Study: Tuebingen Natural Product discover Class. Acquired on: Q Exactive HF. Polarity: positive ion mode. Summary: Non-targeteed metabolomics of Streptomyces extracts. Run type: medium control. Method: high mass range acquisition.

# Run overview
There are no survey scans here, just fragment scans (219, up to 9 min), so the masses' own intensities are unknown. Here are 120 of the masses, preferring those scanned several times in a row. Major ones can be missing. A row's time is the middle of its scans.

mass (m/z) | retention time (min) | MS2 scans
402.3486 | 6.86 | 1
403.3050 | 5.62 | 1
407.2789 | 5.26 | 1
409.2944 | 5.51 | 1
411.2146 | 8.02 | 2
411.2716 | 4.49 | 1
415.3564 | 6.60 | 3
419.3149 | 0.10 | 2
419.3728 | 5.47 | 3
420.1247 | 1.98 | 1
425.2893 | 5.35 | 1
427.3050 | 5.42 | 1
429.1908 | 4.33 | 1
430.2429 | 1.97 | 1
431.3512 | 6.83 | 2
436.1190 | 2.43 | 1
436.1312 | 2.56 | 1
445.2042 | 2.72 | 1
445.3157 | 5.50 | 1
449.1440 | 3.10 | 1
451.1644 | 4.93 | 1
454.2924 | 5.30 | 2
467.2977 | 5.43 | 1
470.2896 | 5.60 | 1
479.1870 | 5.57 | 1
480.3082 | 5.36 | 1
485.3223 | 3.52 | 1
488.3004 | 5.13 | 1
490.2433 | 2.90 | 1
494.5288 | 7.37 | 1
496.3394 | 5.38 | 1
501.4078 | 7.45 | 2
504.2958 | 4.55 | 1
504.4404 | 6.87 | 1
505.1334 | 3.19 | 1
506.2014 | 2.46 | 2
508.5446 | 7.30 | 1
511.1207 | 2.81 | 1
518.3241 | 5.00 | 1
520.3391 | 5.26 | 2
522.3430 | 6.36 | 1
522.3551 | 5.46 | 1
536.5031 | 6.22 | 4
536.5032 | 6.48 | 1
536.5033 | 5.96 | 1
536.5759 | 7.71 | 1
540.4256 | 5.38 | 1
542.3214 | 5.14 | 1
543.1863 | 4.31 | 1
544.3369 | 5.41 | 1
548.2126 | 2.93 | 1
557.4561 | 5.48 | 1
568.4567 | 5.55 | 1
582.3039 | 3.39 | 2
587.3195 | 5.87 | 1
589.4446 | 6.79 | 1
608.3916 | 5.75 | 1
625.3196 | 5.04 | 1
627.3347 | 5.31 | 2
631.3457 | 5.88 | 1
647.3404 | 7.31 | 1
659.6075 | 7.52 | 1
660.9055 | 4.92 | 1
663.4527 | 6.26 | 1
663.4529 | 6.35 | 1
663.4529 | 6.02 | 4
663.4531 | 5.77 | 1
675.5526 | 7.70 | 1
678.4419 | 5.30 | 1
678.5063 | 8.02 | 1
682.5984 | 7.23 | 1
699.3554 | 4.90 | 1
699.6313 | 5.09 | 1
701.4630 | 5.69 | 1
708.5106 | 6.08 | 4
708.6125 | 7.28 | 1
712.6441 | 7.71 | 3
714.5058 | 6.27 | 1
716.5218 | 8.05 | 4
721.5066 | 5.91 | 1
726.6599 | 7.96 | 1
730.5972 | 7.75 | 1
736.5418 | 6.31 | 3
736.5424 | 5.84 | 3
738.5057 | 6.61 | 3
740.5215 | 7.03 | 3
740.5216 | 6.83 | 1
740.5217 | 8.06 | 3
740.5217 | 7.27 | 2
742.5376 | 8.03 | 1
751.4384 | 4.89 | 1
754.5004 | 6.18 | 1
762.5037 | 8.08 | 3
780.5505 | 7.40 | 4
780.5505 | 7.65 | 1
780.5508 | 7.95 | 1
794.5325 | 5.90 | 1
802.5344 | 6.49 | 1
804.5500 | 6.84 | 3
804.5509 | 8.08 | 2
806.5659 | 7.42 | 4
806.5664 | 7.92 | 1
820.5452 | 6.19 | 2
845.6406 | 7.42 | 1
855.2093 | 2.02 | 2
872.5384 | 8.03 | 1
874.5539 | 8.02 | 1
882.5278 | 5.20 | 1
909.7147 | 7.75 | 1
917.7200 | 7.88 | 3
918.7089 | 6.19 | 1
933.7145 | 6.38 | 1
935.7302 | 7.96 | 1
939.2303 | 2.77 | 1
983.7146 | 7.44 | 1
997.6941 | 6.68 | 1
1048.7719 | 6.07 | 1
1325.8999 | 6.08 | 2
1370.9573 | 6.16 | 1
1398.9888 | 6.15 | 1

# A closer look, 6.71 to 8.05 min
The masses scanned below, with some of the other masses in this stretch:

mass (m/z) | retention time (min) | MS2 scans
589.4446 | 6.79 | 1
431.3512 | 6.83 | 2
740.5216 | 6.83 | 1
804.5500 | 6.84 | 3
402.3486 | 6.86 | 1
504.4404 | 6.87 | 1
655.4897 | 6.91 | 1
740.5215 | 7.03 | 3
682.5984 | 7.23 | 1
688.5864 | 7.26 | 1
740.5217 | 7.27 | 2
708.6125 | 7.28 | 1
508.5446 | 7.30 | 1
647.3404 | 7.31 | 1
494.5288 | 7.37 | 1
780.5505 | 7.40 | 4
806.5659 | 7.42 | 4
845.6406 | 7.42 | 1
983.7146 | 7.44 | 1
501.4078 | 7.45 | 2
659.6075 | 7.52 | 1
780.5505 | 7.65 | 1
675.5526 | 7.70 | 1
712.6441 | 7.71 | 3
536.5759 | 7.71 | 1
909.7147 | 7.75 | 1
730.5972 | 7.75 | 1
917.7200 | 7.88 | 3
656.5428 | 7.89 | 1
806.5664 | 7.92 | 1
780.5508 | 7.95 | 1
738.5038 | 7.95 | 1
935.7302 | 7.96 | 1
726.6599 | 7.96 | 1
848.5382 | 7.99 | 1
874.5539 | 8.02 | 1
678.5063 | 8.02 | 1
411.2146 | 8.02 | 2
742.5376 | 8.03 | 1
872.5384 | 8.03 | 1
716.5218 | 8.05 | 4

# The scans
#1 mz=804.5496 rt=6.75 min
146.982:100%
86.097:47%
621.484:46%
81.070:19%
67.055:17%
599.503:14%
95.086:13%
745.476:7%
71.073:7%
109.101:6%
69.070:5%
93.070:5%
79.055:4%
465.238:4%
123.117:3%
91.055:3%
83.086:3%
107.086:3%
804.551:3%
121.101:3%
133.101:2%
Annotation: C44H80NNaO8P+; most likely C44H80NO8P as [M+Na]+. No structure assigned.
Fragment ions:
- m/z 67.055 C5H7+
- m/z 69.070 C5H9+
- m/z 79.055 C6H7+
- m/z 81.070 C6H9+
- m/z 86.097 C5H12N+
- m/z 93.070 C7H9+
- m/z 95.086 C7H11+
- m/z 109.101 C8H13+
- m/z 146.982 C2H5NaO4P+
- m/z 599.503 C37H68NaO4+
- m/z 804.551 precursor

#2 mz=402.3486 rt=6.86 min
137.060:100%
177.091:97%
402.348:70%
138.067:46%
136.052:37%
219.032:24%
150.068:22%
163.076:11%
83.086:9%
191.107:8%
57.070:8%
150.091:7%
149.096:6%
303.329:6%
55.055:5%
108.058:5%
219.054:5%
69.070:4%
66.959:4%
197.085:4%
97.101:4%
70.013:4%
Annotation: Small ions: 83.086 C6H11+, 57.070 C4H9+, 55.055 C4H7+. No confident formula. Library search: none.

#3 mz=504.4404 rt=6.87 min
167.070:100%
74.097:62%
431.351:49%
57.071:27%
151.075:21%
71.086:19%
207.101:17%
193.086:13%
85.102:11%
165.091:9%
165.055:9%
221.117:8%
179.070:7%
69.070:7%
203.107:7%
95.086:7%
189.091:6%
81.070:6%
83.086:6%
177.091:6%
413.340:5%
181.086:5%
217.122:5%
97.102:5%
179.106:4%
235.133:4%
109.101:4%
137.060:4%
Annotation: Best ion formula, uncertain: C32H58NO3+.
Fragment ions:
- m/z 57.071 C4H9+
- m/z 69.070 C5H9+
- m/z 71.086 C5H11+
- m/z 74.097 C4H12N+
- m/z 81.070 C6H9+
- m/z 83.086 C6H11+
- m/z 85.102 C6H13+
- m/z 95.086 C7H11+
- m/z 97.102 C7H13+
- m/z 151.075 C9H11O2+
- m/z 165.055 C9H9O3+
- m/z 165.091 C10H13O2+
- m/z 167.070 C9H11O3+
- m/z 177.091 C11H13O2+
- m/z 179.070 C10H11O3+
- m/z 179.106 C11H15O2+
- m/z 181.086 C10H13O3+
- m/z 189.091 C12H13O2+
- m/z 193.086 C11H13O3+
- m/z 203.107 C13H15O2+
- m/z 207.101 C12H15O3+
- m/z 217.122 C14H17O2+
- m/z 221.117 C13H17O3+

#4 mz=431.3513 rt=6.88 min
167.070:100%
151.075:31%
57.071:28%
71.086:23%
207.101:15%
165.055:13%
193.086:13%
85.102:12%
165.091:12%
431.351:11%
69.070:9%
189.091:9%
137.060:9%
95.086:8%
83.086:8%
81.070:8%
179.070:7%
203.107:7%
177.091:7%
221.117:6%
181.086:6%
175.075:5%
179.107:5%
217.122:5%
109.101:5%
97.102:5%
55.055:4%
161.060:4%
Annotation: C28H47O3+; most likely C28H46O3 as [M+H]+. No structure assigned. Class: Prenol lipids.
Fragment ions:
- m/z 57.071 C4H9+
- m/z 69.070 C5H9+
- m/z 71.086 C5H11+
- m/z 81.070 C6H9+
- m/z 83.086 C6H11+
- m/z 85.102 C6H13+
- m/z 95.086 C7H11+
- m/z 97.102 C7H13+
- m/z 109.101 C8H13+
- m/z 137.060 C8H9O2+
- m/z 151.075 C9H11O2+
- m/z 165.055 C9H9O3+
- m/z 165.091 C10H13O2+
- m/z 167.070 C9H11O3+
- m/z 175.075 C11H11O2+
- m/z 177.091 C11H13O2+
- m/z 179.070 C10H11O3+
- m/z 179.107 C11H15O2+
- m/z 181.086 C10H13O3+
- m/z 189.091 C12H13O2+
- m/z 193.086 C11H13O3+
- m/z 203.107 C13H15O2+
- m/z 207.101 C12H15O3+
- m/z 217.122 C14H17O2+
- m/z 431.351 precursor
Chance of each structure for C28H46O3 [M+H]+:
- CC(=CCC1=C(O)C(C)=C(C)C(=O)C1=O)CCCC(C)CCCC(C)CCCC(C)C, p=25%
- CC1=C(C)C2=C(CCC(C)(CCCC(C)CCCC(C)CCCC(C)C)O2)C(=O)C1=O, p=19%
- 2-hexadecyl-2,7,8-trimethyl-3,4-dihydrochromene-5,6-dione, CCCCCCCCCCCCCCCCC1(C)CCC2=C(O1)C(C)=C(C)C(=O)C2=O, p=3%
- none of these, p=53%

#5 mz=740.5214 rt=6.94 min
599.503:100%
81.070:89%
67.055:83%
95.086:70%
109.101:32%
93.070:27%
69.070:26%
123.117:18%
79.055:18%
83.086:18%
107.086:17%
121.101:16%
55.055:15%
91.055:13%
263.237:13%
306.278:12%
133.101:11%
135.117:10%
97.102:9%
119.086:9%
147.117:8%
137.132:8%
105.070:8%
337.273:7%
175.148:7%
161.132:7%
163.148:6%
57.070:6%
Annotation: Level 3: PE 36:4 | C41H74NO8P | [M+H]+.
Fragment ions:
- m/z 55.055 C4H7+
- m/z 57.070 C4H9+
- m/z 67.055 C5H7+
- m/z 69.070 C5H9+
- m/z 79.055 C6H7+
- m/z 81.070 C6H9+
- m/z 83.086 C6H11+
- m/z 91.055 C7H7+
- m/z 93.070 C7H9+
- m/z 95.086 C7H11+
- m/z 97.102 C7H13+
- m/z 105.070 C8H9+
- m/z 107.086 C8H11+
- m/z 109.101 C8H13+
- m/z 119.086 C9H11+
- m/z 121.101 C9H13+
- m/z 123.117 C9H15+
- m/z 133.101 C10H13+
- m/z 135.117 C10H15+
- m/z 137.132 C10H17+
- m/z 147.117 C11H15+
- m/z 161.132 C12H17+
- m/z 163.148 C12H19+
- m/z 175.148 C13H19+

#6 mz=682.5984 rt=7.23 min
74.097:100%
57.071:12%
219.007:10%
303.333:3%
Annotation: Small ions: 74.097 C4H12N+. Formula candidates: C41H80NO6+ 0.36. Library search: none.

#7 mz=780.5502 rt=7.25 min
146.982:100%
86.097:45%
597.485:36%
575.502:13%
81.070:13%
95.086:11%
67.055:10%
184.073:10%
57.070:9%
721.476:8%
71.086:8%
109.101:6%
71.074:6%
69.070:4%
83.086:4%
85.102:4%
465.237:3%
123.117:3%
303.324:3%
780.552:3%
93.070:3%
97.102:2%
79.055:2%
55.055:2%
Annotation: C42H80NNaO8P+; most likely C42H80NO8P as [M+Na]+. No structure assigned. Class: Glycerophospholipids.
Fragment ions:
- m/z 57.070 C4H9+
- m/z 67.055 C5H7+
- m/z 69.070 C5H9+
- m/z 71.086 C5H11+
- m/z 81.070 C6H9+
- m/z 83.086 C6H11+
- m/z 85.102 C6H13+
- m/z 86.097 C5H12N+
- m/z 95.086 C7H11+
- m/z 109.101 C8H13+
- m/z 146.982 C2H5NaO4P+
- m/z 575.502 C35H68NaO4+
- m/z 780.552 precursor

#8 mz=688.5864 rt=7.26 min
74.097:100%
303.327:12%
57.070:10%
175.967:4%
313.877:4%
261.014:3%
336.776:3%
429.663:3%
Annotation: Best ion formula, uncertain: C43H78NO5+.
Fragment ions:
- m/z 57.070 C4H9+

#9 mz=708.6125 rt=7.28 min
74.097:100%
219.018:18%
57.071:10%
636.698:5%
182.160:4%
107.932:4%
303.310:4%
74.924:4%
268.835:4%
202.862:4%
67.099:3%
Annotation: Small ions: 74.097 C4H12N+. Formula candidates: C43H82NO6+ 0.19. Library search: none.

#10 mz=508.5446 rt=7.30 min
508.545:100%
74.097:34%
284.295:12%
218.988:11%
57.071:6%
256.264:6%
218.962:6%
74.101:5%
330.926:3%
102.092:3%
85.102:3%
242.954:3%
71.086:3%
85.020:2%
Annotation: C34H70NO+; most likely C34H69NO as [M+H]+. No structure assigned.
Fragment ions:
- m/z 57.071 C4H9+
- m/z 71.086 C5H11+
- m/z 74.097 C4H12N+
- m/z 85.102 C6H13+
- m/z 102.092 C5H12NO+
- m/z 256.264 C16H34NO+
- m/z 284.295 C18H38NO+
- m/z 508.545 precursor
Chance of each structure for C34H69NO [M+H]+:
- N-octadecylhexadecanamide, CCCCCCCCCCCCCCCCCCNC(=O)CCCCCCCCCCCCCCC, p=9%
- CCCCCCCCCCCCCCCCCCCCCCCCCCCCCC(=O)N(CC)CC (in silico), p=3%
- none of these, p=88%

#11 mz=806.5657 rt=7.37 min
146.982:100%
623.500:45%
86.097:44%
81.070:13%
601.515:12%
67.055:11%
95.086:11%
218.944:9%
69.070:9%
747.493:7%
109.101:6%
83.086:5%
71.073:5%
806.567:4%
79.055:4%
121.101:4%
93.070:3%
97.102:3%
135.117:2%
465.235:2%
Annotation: C44H82NNaO8P+; most likely C44H82NO8P as [M+Na]+. No structure assigned. Class: Glycerophospholipids.
Fragment ions:
- m/z 67.055 C5H7+
- m/z 69.070 C5H9+
- m/z 79.055 C6H7+
- m/z 81.070 C6H9+
- m/z 83.086 C6H11+
- m/z 86.097 C5H12N+
- m/z 95.086 C7H11+
- m/z 109.101 C8H13+
- m/z 121.101 C9H13+
- m/z 146.982 C2H5NaO4P+
- m/z 747.493 C41H73NaO8P+ (C3H9N lost)
- m/z 806.567 precursor

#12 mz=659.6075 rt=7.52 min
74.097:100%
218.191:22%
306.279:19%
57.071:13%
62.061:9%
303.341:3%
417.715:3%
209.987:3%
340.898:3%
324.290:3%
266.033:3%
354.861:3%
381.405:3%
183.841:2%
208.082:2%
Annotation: Formula candidates: C42H79N2O3+ 0.51. The first would be C42H78N2O3 as [M+H]+. Under C42H79N2O3+: peaks explained: 218.191 C15H24N+, 74.097 C4H12N+, 62.061 C2H8NO+, 57.071 C4H9+. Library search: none.

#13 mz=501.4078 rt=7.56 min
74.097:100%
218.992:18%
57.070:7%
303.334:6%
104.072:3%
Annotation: Small ions: 74.097 C4H12N+, 57.070 C4H9+. Formula candidates: C28H57N2O3S+ 0.14. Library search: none.

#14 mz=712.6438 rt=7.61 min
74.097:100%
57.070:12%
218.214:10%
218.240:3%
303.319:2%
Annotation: Best ion formula, uncertain: C43H86NO6+.
Fragment ions:
- m/z 57.070 C4H9+

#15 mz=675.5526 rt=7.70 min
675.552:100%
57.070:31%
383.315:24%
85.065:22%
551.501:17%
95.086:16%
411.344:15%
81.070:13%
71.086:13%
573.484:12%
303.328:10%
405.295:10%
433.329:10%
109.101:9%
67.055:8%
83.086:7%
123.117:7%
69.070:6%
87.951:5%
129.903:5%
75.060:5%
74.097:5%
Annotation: C40H76NaO6+; most likely C40H76O6 as [M+Na]+. No structure assigned.
Fragment ions:
- m/z 57.070 C4H9+
- m/z 67.055 C5H7+
- m/z 69.070 C5H9+
- m/z 71.086 C5H11+
- m/z 81.070 C6H9+
- m/z 83.086 C6H11+
- m/z 85.065 C5H9O+
- m/z 95.086 C7H11+
- m/z 109.101 C8H13+
- m/z 123.117 C9H15+
- m/z 383.315 C21H44NaO4+
- m/z 433.329 C25H46NaO4+
- m/z 551.501 C33H68NaO4+ (C7H8O2 lost)
- m/z 675.552 precursor

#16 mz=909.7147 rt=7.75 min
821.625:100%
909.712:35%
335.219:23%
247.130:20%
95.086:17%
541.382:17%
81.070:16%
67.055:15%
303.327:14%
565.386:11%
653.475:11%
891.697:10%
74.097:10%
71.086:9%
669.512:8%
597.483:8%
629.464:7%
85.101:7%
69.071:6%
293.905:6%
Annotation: Small ions: 95.086 C7H11+, 85.101 C6H13+, 81.070 C6H9+, 74.097 C4H12N+, 71.086 C5H11+. No confident formula. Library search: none.

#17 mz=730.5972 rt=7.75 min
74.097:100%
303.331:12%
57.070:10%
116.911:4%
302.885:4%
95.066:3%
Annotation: Small ions: 74.097 C4H12N+, 57.070 C4H9+. Formula candidates: C45H80NO6+ 0.59. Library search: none.

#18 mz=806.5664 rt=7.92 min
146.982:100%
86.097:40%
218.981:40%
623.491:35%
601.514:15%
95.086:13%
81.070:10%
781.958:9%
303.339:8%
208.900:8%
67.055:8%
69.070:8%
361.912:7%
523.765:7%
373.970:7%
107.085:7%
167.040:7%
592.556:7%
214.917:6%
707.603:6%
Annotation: C44H82NNaO8P+; most likely C44H82NO8P as [M+Na]+. No structure assigned. Class: Glycerophospholipids.
Fragment ions:
- m/z 67.055 C5H7+
- m/z 69.070 C5H9+
- m/z 81.070 C6H9+
- m/z 86.097 C5H12N+
- m/z 95.086 C7H11+
- m/z 107.085 C8H11+
- m/z 146.982 C2H5NaO4P+

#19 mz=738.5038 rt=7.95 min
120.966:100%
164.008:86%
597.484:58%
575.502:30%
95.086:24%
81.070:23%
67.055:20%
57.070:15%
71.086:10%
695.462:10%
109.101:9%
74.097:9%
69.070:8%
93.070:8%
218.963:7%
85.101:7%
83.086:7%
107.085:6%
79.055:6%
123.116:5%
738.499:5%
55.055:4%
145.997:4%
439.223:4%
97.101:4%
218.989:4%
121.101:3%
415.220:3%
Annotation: Ion formula C39H74NNaO8P+; adduct and structure open.
Fragment ions:
- m/z 55.055 C4H7+
- m/z 57.070 C4H9+
- m/z 67.055 C5H7+
- m/z 69.070 C5H9+
- m/z 71.086 C5H11+
- m/z 74.097 C4H12N+
- m/z 79.055 C6H7+
- m/z 81.070 C6H9+
- m/z 83.086 C6H11+
- m/z 85.101 C6H13+
- m/z 93.070 C7H9+
- m/z 95.086 C7H11+
- m/z 107.085 C8H11+
- m/z 109.101 C8H13+
- m/z 123.116 C9H15+
- m/z 145.997 C2H6NNaO3P+
- m/z 164.008 C2H8NNaO4P+
- m/z 439.223 C21H37NaO6P+
- m/z 575.502 C35H68NaO4+ (C4H6NO4P lost)
- m/z 695.462 C37H69NaO8P+ (C2H5N lost)
- m/z 738.499 precursor

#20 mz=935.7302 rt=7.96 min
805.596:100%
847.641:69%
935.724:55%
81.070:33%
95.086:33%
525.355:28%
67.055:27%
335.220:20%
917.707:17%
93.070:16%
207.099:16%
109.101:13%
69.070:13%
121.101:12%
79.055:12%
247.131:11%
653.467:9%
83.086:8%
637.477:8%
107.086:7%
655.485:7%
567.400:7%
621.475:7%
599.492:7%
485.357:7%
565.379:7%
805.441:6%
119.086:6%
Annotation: Small ions: 119.086 C9H11+, 107.086 C8H11+, 95.086 C7H11+, 93.070 C7H9+, 83.086 C6H11+, 81.070 C6H9+, 79.055 C6H7+, 69.070 C5H9+, 67.055 C5H7+. No confident formula. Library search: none.

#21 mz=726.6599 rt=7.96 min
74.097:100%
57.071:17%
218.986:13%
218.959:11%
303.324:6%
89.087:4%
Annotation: Best ion formula, uncertain: C44H88NO6+.
Fragment ions:
- m/z 57.071 C4H9+

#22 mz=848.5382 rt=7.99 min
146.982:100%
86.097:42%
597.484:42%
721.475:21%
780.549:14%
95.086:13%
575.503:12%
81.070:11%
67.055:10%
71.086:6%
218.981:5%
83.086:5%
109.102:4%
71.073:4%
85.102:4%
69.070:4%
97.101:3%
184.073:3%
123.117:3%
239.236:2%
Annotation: Small ions: 95.086 C7H11+, 86.097 C5H12N+, 81.070 C6H9+, 71.086 C5H11+, 67.055 C5H7+. No confident formula. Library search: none.

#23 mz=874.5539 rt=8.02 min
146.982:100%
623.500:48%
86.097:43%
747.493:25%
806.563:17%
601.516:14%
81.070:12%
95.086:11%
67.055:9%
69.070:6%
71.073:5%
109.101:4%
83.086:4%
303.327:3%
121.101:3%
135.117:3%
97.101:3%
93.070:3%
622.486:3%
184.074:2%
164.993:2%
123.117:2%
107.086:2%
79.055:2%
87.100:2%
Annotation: Small ions: 95.086 C7H11+, 86.097 C5H12N+, 81.070 C6H9+, 69.070 C5H9+, 67.055 C5H7+. No confident formula. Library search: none.

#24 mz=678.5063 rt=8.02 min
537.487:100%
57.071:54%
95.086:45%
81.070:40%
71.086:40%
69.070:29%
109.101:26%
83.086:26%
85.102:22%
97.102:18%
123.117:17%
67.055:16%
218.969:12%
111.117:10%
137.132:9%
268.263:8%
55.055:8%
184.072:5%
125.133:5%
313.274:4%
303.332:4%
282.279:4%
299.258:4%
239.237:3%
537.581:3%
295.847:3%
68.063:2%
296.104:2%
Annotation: Ion formula C36H73NO8P+; adduct and structure open.
Fragment ions:
- m/z 55.055 C4H7+
- m/z 57.071 C4H9+
- m/z 67.055 C5H7+
- m/z 69.070 C5H9+
- m/z 71.086 C5H11+
- m/z 81.070 C6H9+
- m/z 83.086 C6H11+
- m/z 85.102 C6H13+
- m/z 95.086 C7H11+
- m/z 97.102 C7H13+
- m/z 109.101 C8H13+
- m/z 111.117 C8H15+
- m/z 123.117 C9H15+
- m/z 125.133 C9H17+
- m/z 137.132 C10H17+
- m/z 268.263 C17H34NO+
- m/z 313.274 C19H37O3+

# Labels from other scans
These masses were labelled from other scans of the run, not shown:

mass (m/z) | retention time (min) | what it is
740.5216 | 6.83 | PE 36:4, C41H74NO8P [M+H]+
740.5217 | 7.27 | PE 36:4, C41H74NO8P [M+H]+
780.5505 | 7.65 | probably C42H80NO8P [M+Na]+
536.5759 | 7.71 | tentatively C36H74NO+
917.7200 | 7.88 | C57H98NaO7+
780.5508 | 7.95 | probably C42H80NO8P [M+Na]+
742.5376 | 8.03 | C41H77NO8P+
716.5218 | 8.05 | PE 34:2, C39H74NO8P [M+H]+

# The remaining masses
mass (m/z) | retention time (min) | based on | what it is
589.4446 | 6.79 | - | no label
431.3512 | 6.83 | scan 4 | probably C28H46O3 [M+H]+
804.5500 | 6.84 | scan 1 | probably C44H80NO8P [M+Na]+
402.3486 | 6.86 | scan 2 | no label
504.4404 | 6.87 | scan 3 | tentatively C32H58NO3+
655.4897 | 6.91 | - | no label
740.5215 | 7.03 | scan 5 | PE 36:4, C41H74NO8P [M+H]+
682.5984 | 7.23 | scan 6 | no label
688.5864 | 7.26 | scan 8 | tentatively C43H78NO5+
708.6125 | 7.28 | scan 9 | no label
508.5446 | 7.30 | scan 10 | probably C34H69NO [M+H]+
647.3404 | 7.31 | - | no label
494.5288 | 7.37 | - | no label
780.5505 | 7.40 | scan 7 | probably C42H80NO8P [M+Na]+
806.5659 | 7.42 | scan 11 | probably C44H82NO8P [M+Na]+
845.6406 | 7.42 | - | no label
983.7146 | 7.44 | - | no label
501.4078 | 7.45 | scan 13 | no label
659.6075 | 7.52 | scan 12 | no label
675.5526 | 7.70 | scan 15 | probably C40H76O6 [M+Na]+
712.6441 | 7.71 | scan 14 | tentatively C43H86NO6+
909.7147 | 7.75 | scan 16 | no label
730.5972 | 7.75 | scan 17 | no label
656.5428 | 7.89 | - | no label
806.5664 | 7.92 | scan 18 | probably C44H82NO8P [M+Na]+
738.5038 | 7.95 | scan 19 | C39H74NNaO8P+
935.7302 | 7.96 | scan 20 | no label
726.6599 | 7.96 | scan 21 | tentatively C44H88NO6+
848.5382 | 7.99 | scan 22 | no label
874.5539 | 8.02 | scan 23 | no label
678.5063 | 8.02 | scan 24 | C36H73NO8P+
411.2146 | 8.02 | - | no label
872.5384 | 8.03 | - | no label